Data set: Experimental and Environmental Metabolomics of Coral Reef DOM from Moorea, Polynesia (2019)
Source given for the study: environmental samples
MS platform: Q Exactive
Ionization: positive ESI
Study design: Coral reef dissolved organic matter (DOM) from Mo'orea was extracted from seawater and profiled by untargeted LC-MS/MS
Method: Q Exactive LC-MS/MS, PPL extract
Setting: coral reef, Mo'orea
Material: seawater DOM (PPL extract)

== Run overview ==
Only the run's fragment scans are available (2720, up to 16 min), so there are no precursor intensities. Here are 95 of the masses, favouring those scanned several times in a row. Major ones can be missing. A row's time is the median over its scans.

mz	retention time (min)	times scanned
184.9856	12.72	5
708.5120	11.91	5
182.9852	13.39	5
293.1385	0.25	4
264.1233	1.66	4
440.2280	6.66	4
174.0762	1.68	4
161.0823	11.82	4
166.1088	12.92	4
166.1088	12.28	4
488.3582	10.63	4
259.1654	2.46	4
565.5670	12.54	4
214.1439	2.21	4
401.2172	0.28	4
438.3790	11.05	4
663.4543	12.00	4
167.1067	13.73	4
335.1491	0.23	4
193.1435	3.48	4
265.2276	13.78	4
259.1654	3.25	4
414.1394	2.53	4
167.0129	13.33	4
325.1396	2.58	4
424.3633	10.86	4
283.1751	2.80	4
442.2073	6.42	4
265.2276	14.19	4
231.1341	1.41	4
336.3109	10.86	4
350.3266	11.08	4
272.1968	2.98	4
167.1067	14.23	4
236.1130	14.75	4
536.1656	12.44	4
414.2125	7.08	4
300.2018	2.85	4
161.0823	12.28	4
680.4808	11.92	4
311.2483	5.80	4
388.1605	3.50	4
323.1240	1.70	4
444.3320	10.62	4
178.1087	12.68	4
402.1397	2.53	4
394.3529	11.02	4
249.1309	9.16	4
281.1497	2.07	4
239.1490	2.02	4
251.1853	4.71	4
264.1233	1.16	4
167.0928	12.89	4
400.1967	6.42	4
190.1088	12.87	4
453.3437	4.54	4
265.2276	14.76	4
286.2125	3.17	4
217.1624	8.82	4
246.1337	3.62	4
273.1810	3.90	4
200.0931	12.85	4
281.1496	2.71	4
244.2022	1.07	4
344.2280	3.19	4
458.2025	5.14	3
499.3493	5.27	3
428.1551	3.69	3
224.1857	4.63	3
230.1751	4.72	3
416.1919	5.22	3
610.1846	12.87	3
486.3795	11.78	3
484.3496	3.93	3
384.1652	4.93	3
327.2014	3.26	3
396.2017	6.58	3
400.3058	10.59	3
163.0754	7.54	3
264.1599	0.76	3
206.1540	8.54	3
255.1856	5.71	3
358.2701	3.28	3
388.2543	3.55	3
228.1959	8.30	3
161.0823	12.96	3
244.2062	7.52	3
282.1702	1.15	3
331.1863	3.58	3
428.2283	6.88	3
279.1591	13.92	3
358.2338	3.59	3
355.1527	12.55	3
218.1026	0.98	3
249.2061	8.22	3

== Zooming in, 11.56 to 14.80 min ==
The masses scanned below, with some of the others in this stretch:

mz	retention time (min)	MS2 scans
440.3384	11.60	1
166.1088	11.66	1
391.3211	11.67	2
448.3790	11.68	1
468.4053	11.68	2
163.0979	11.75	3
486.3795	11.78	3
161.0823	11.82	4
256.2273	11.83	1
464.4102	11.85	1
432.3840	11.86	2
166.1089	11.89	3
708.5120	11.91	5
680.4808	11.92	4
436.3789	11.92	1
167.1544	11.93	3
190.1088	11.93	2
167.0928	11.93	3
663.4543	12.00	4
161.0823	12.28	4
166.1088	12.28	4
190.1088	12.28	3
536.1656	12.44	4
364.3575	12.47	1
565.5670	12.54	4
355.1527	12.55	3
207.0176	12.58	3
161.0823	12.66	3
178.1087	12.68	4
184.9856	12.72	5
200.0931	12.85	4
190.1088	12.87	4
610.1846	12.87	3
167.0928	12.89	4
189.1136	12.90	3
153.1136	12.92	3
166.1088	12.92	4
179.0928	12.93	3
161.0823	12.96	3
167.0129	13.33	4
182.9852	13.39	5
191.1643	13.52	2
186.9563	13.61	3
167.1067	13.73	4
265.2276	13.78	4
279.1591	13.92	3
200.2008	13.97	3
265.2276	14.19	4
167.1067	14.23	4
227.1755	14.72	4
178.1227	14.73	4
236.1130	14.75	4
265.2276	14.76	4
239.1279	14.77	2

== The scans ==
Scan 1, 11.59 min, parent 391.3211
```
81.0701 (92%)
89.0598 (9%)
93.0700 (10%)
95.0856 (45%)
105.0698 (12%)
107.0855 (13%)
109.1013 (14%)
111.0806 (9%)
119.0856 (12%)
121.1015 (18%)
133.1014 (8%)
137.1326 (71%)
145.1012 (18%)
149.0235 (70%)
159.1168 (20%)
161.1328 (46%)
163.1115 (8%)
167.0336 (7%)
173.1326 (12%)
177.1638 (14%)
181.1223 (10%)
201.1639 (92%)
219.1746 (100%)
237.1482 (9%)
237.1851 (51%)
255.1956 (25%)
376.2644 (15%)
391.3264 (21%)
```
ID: Composition C25H43O3+; not identified further.
Fragment ions: 81.0701: C6H9+ | 93.0700: C7H9+ | 95.0856: C7H11+ | 105.0698: C8H9+ | 107.0855: C8H11+ | 109.1013: C8H13+ | 111.0806: C7H11O+ | 119.0856: C9H11+ | 121.1015: C9H13+ | 133.1014: C10H13+ | 137.1326: C10H17+ | 145.1012: C11H13+ | 159.1168: C12H15+ | 161.1328: C12H17+ | 163.1115: C11H15O+ | 173.1326: C13H17+ | 177.1638: C13H21+ | 181.1223: C11H17O2+ | 201.1639: C15H21+ | 219.1746: C15H23O+ | 237.1482: C14H21O3+ | 237.1851: C15H25O2+ | 255.1956: C15H27O3+

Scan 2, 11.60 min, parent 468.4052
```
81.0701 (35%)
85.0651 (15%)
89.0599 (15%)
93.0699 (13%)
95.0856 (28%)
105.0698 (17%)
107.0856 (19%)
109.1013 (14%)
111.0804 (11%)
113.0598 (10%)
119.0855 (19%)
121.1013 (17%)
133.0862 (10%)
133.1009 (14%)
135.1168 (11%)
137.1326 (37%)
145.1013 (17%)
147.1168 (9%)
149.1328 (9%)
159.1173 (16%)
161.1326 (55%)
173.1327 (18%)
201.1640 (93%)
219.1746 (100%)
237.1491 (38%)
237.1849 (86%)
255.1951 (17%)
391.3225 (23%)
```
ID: Ion formula probably C28H54NO4+.
Fragment ions: 81.0701: C6H9+ | 85.0651: C5H9O+ | 93.0699: C7H9+ | 95.0856: C7H11+ | 105.0698: C8H9+ | 107.0856: C8H11+ | 109.1013: C8H13+ | 111.0804: C7H11O+ | 113.0598: C6H9O2+ | 119.0855: C9H11+ | 121.1013: C9H13+ | 133.1009: C10H13+ | 135.1168: C10H15+ | 137.1326: C10H17+ | 145.1013: C11H13+ | 147.1168: C11H15+ | 149.1328: C11H17+ | 159.1173: C12H15+ | 161.1326: C12H17+ | 173.1327: C13H17+ | 201.1640: C15H21+ | 219.1746: C15H23O+ | 237.1491: C14H21O3+ | 237.1849: C15H25O2+ | 255.1951: C15H27O3+

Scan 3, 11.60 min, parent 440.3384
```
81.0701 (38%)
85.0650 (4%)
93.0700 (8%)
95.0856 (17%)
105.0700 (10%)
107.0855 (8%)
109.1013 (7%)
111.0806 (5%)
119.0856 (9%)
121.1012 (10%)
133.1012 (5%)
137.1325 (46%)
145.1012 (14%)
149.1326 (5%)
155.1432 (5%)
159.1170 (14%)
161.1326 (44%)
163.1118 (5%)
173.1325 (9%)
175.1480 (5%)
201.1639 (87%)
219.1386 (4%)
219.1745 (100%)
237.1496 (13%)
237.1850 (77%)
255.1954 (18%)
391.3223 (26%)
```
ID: Tentative formulas, best first: C25H46NO5+, score 0.24. Low-mass fragments fit 173.1325 C13H17+, 161.1326 C12H17+, 159.1170 C12H15+, 155.1432 C10H19O+, 145.1012 C11H13+, 137.1325 C10H17+, 133.1012 C10H13+, 121.1012 C9H13+, 119.0856 C9H11+, 111.0806 C7H11O+, 109.1013 C8H13+, 107.0855 C8H11+, 105.0700 C8H9+, 95.0856 C7H11+, 93.0700 C7H9+, 81.0701 C6H9+.

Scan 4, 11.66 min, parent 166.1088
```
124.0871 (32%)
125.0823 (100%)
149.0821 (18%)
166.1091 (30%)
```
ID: Composition C7H12N5+; not identified further.
Fragment ions: 124.0871: C6H10N3+ loss of CH2N2 | 125.0823: C5H9N4+ loss of C2H3N | 149.0821: C7H9N4+ loss of NH3 | 166.1091: precursor

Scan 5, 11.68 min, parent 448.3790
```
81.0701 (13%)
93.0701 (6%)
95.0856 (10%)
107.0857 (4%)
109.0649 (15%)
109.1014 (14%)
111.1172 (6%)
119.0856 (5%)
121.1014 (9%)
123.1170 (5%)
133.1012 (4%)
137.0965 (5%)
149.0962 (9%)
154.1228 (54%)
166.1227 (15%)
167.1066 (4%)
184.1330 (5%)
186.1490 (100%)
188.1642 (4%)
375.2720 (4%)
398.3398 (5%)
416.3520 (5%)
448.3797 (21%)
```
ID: Ion formula probably C28H50NO3+.
Fragment ions: 81.0701: C6H9+ | 93.0701: C7H9+ | 95.0856: C7H11+ | 107.0857: C8H11+ | 109.0649: C7H9O+ | 109.1014: C8H13+ | 111.1172: C8H15+ | 119.0856: C9H11+ | 121.1014: C9H13+ | 123.1170: C9H15+ | 133.1012: C10H13+ | 137.0965: C9H13O+ | 149.0962: C10H13O+ | 154.1228: C9H16NO+ | 166.1227: C10H16NO+ | 167.1066: C10H15O2+ | 184.1330: C10H18NO2+ | 186.1490: C10H20NO2+ | 188.1642: C10H22NO2+ | 416.3520: C27H46NO2+ loss of CH4O | 448.3797: precursor

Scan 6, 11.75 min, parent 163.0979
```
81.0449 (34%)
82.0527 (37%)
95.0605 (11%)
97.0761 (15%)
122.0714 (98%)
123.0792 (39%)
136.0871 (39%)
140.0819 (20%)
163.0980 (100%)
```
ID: Composition C8H11N4+; not identified further.
Fragment ions: 81.0449: C4H5N2+ loss of C4H6N2 | 95.0605: C5H7N2+ loss of C3H4N2 | 97.0761: C5H9N2+ loss of C3H2N2 | 122.0714: C6H8N3+ loss of C2H3N | 123.0792: C6H9N3+• | 136.0871: C7H10N3+ loss of HCN | 163.0980: precursor

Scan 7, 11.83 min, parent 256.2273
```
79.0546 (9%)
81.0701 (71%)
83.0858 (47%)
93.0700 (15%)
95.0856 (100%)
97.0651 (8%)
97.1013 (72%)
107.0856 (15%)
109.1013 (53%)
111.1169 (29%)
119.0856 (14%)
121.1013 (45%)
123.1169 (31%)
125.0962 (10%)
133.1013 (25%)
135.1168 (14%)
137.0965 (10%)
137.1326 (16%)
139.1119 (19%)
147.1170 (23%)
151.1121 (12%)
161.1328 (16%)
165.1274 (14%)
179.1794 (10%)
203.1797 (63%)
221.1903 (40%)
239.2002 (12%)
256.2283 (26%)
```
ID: Composition C15H30NO2+; not identified further.
Fragment ions: 79.0546: C6H7+ | 81.0701: C6H9+ | 83.0858: C6H11+ | 93.0700: C7H9+ | 95.0856: C7H11+ | 97.0651: C6H9O+ | 97.1013: C7H13+ | 107.0856: C8H11+ | 109.1013: C8H13+ | 111.1169: C8H15+ | 119.0856: C9H11+ | 121.1013: C9H13+ | 123.1169: C9H15+ | 125.0962: C8H13O+ | 133.1013: C10H13+ | 135.1168: C10H15+ | 137.0965: C9H13O+ | 137.1326: C10H17+ | 139.1119: C9H15O+ | 161.1328: C12H17+ | 179.1794: C13H23+ loss of C2H7NO2 | 203.1797: C15H23+ loss of 2 H2O + NH3 | 221.1903: C15H25O+ loss of H2O + NH3 | 239.2002: C15H27O2+ loss of NH3 | 256.2283: precursor

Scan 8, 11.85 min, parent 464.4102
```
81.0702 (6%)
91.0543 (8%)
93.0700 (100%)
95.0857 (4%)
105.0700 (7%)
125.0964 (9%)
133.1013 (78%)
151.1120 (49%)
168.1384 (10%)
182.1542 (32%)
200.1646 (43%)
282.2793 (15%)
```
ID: Ion C29H54NO3+, likely [M+H]+ of C29H53NO3; structure open.
Fragment ions: 81.0702: C6H9+ | 91.0543: C7H7+ | 93.0700: C7H9+ | 95.0857: C7H11+ | 105.0700: C8H9+ | 125.0964: C8H13O+ | 133.1013: C10H13+ | 151.1120: C10H15O+ | 168.1384: C10H18NO+ | 182.1542: C11H20NO+ | 200.1646: C11H22NO2+ | 282.2793: C18H36NO+

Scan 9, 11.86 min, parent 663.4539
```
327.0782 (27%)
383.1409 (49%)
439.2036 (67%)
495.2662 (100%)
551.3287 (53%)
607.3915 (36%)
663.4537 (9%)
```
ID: Neutral formula C42H63O4P ([M+H]+); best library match Tris(2,4-di-tert-butylphenyl)phosphate, SMILES CC(C)(C)c1ccc(OP(=O)(Oc2ccc(C(C)(C)C)cc2C(C)(C)C)Oc2ccc(C(C)(C)C)cc2C(C)(C)C)c(C(C)(C)C)c1.
Fragment ions: 383.1409: C22H24O4P+ | 439.2036: C26H32O4P+ | 495.2662: C30H40O4P+ | 551.3287: C34H48O4P+ | 607.3915: C38H56O4P+ loss of C4H8 | 663.4537: precursor

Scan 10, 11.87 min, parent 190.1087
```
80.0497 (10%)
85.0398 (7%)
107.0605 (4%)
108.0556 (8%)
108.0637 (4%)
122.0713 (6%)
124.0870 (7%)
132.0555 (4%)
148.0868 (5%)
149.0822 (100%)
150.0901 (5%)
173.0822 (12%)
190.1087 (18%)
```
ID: Composition C9H12N5+; not identified further.
Fragment ions: 80.0497: C5H6N+ | 107.0605: C6H7N2+ loss of C3H5N3 | 108.0556: C5H6N3+ loss of C4H6N2 | 122.0713: C6H8N3+ loss of C3H4N2 | 124.0870: C6H10N3+ loss of C3H2N2 | 132.0555: C7H6N3+ loss of C2H6N2 | 148.0868: C8H10N3+ loss of CH2N2 | 149.0822: C7H9N4+ loss of C2H3N | 173.0822: C9H9N4+ loss of NH3 | 190.1087: precursor

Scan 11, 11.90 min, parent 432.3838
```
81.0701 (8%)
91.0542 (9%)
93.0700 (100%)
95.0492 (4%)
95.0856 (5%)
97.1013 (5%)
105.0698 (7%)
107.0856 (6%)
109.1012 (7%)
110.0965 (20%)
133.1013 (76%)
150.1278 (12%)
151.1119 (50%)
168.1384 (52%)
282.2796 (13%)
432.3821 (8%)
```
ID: Ion C28H50NO2+, likely [M+H]+ of C28H49NO2; structure open.
Fragment ions: 81.0701: C6H9+ | 91.0542: C7H7+ | 93.0700: C7H9+ | 95.0492: C6H7O+ | 95.0856: C7H11+ | 97.1013: C7H13+ | 105.0698: C8H9+ | 107.0856: C8H11+ | 109.1012: C8H13+ | 110.0965: C7H12N+ | 133.1013: C10H13+ | 150.1278: C10H16N+ | 151.1119: C10H15O+ | 168.1384: C10H18NO+ | 282.2796: C18H36NO+ | 432.3821: precursor

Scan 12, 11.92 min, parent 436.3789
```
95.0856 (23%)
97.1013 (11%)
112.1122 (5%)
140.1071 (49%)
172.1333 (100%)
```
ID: Ion C27H50NO3+, likely [M+H]+ of C27H49NO3; structure open.
Fragment ions: 95.0856: C7H11+ | 97.1013: C7H13+ | 112.1122: C7H14N+ | 140.1071: C8H14NO+ | 172.1333: C9H18NO2+

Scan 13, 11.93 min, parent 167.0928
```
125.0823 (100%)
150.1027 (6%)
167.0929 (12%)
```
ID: Ion C7H11N4O+, likely [M+H]+ of C7H10N4O; structure open.
Ranked candidates for C7H10N4O [M+H]+: CC(=O)Nc1nc(C)nc(C)n1 (in silico) 0.06 | CC(=O)Nc1nnc(C)c(C)n1 (in silico) 0.05 | N-[6-(methylamino)pyrimidin-4-yl]acetamide, CNc1cc(NC(C)=O)ncn1 0.04 | something else 0.85
Fragment ions: 125.0823: C5H9N4+ loss of C2H2O | 167.0929: precursor

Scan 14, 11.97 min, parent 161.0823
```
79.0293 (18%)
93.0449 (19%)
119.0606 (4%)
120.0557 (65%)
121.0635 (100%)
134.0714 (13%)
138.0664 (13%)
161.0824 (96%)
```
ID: Composition C8H9N4+; not identified further.
Fragment ions: 79.0293: C4H3N2+ loss of C4H6N2 | 93.0449: C5H5N2+ loss of C3H4N2 | 119.0606: C7H7N2+ loss of CH2N2 | 120.0557: C6H6N3+ loss of C2H3N | 121.0635: C6H7N3+• | 134.0714: C7H8N3+ loss of HCN | 161.0824: precursor

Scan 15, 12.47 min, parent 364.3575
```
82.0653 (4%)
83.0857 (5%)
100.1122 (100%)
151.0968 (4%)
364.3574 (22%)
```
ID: Ion C24H46NO+, likely [M+H]+ of C24H45NO; structure open.
Fragment ions: 82.0653: C5H8N+ | 83.0857: C6H11+ | 100.1122: C6H14N+ | 364.3574: precursor

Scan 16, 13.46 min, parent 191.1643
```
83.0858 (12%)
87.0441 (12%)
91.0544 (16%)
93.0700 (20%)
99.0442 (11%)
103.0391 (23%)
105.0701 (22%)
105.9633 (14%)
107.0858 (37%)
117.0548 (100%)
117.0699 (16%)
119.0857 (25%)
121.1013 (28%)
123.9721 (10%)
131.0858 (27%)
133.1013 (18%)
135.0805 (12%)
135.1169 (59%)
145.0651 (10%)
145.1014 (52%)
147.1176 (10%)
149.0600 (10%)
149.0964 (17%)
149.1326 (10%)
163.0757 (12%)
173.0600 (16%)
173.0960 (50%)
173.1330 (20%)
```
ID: Ion formula probably C10H23O3+.

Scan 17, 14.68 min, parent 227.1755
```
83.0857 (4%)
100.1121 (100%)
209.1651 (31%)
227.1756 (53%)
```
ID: Composition C12H23N2O2+; not identified further.
Fragment ions: 83.0857: C6H11+ | 100.1121: C6H14N+ | 209.1651: C12H21N2O+ loss of H2O | 227.1756: precursor

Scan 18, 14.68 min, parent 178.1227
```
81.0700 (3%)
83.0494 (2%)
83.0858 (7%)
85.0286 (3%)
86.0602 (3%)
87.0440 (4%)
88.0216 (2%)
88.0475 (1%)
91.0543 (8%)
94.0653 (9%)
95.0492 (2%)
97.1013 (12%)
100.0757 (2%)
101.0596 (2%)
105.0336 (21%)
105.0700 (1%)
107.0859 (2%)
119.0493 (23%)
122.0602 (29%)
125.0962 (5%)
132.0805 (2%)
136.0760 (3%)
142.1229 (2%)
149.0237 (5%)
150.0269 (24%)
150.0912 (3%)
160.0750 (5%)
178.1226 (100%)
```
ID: Ion C11H16NO+, likely [M+H]+ of C11H15NO; structure open.
Fragment ions: 81.0700: C6H9+ loss of C5H7NO | 83.0494: C5H7O+ loss of C6H9N | 83.0858: C6H11+ loss of C5H5NO | 86.0602: C4H8NO+ loss of C7H8 | 91.0543: C7H7+ loss of C4H9NO | 94.0653: C6H8N+ loss of C5H8O | 95.0492: C6H7O+ loss of C5H9N | 97.1013: C7H13+ loss of C4H3NO | 100.0757: C5H10NO+ loss of C6H6 | 105.0336: C7H5O+ loss of C4H11N | 105.0700: C8H9+ loss of C3H7NO | 107.0859: C8H11+ loss of C3H5NO | 119.0493: C8H7O+ loss of C3H9N | 122.0602: C7H8NO+ loss of C4H8 | 125.0962: C8H13O+ loss of C3H3N | 132.0805: C9H10N+ loss of C2H6O | 136.0760: C8H10NO+ loss of C3H6 | 150.0912: C9H12NO+ loss of C2H4 | 178.1226: precursor

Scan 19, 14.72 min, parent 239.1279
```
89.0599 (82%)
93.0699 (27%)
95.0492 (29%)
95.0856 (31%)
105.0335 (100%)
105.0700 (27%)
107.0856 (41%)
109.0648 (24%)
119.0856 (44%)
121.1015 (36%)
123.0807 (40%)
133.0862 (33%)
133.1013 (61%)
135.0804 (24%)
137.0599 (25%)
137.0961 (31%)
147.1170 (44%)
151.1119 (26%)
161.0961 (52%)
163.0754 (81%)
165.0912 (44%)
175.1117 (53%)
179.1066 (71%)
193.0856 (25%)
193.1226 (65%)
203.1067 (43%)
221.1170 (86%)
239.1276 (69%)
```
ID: Ion C13H19O4+, likely [M+H]+ of C13H18O4; structure open.
Fragment ions: 89.0599: C4H9O2+ | 93.0699: C7H9+ | 95.0492: C6H7O+ | 95.0856: C7H11+ | 105.0335: C7H5O+ | 105.0700: C8H9+ | 107.0856: C8H11+ | 109.0648: C7H9O+ | 119.0856: C9H11+ | 121.1015: C9H13+ | 123.0807: C8H11O+ | 133.0862: C6H13O3+ | 133.1013: C10H13+ | 135.0804: C9H11O+ | 137.0599: C8H9O2+ | 137.0961: C9H13O+ | 147.1170: C11H15+ loss of C2H4O4 | 151.1119: C10H15O+ loss of C3H4O3 | 161.0961: C11H13O+ loss of C2H6O3 | 163.0754: C10H11O2+ loss of C3H8O2 | 165.0912: C10H13O2+ loss of C3H6O2 | 175.1117: C12H15O+ loss of CH2O2 + H2O | 179.1066: C11H15O2+ loss of C2H4O2 | 193.0856: C11H13O3+ loss of C2H6O | 193.1226: C12H17O2+ loss of CH2O2 | 203.1067: C13H15O2+ loss of 2 H2O | 221.1170: C13H17O3+ loss of H2O | 239.1276: precursor

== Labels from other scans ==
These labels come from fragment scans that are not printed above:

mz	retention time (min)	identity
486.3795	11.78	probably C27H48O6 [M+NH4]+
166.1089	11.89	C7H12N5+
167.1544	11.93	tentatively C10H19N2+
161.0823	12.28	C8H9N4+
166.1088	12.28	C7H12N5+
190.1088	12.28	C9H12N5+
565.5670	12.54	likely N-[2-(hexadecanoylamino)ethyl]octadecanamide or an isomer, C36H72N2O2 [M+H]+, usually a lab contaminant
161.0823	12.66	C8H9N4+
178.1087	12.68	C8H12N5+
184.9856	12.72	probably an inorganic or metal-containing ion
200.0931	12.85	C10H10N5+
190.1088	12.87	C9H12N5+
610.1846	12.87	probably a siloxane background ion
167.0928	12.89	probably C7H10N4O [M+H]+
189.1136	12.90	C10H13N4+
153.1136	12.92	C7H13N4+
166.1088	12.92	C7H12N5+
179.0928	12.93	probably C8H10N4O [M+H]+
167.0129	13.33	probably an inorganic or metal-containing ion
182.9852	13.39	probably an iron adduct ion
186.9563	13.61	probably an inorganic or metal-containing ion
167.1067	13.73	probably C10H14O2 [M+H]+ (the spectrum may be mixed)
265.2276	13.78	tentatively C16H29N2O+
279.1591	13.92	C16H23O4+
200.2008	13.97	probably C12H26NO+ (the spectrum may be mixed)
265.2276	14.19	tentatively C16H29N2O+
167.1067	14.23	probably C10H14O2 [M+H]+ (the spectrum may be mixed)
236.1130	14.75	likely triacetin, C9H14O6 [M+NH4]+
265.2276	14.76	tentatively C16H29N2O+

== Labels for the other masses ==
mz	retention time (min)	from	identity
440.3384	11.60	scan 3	no label
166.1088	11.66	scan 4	C7H12N5+
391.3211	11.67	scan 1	C25H43O3+
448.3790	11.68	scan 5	tentatively C28H50NO3+
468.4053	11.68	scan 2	tentatively C28H54NO4+
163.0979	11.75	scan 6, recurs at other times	C8H11N4+ (perhaps background, or a peak's tail)
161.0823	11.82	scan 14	C8H9N4+
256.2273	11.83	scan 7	C15H30NO2+
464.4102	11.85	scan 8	probably C29H53NO3 [M+H]+
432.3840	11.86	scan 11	probably C28H49NO2 [M+H]+
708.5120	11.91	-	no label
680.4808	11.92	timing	probably [M+NH4]+ of the molecule that gives 663.4543 (putatively Tris(2,4-di-tert-butylphenyl)phosphate), usually a lab contaminant
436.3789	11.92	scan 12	probably C27H49NO3 [M+H]+
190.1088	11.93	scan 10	C9H12N5+
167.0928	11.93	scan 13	probably C7H10N4O [M+H]+
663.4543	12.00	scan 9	putatively Tris(2,4-di-tert-butylphenyl)phosphate, C42H63O4P [M+H]+, usually a lab contaminant
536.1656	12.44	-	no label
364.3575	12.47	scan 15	probably C24H45NO [M+H]+
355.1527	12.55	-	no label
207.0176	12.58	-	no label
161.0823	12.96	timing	probably [M+H-H2O]+ of the molecule that gives 179.0928 (C8H10N4O)
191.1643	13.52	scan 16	tentatively C10H23O3+
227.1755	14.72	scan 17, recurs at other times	C12H23N2O2+ (perhaps background, or a peak's tail)
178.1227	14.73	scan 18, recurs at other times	probably C11H15NO [M+H]+ (perhaps background, or a peak's tail)
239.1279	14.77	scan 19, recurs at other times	probably C13H18O4 [M+H]+ (perhaps background, or a peak's tail)

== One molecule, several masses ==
- At 12.00 min, 2 masses probably come from one molecule, putatively Tris(2,4-di-tert-butylphenyl)phosphate (C42H63O4P), usually a lab contaminant: 663.4543 [M+H]+ and 680.4808 [M+NH4]+.
- At 12.93 min, 2 masses probably come from one molecule, C8H10N4O: 179.0928 [M+H]+ and 161.0823 [M+H-H2O]+.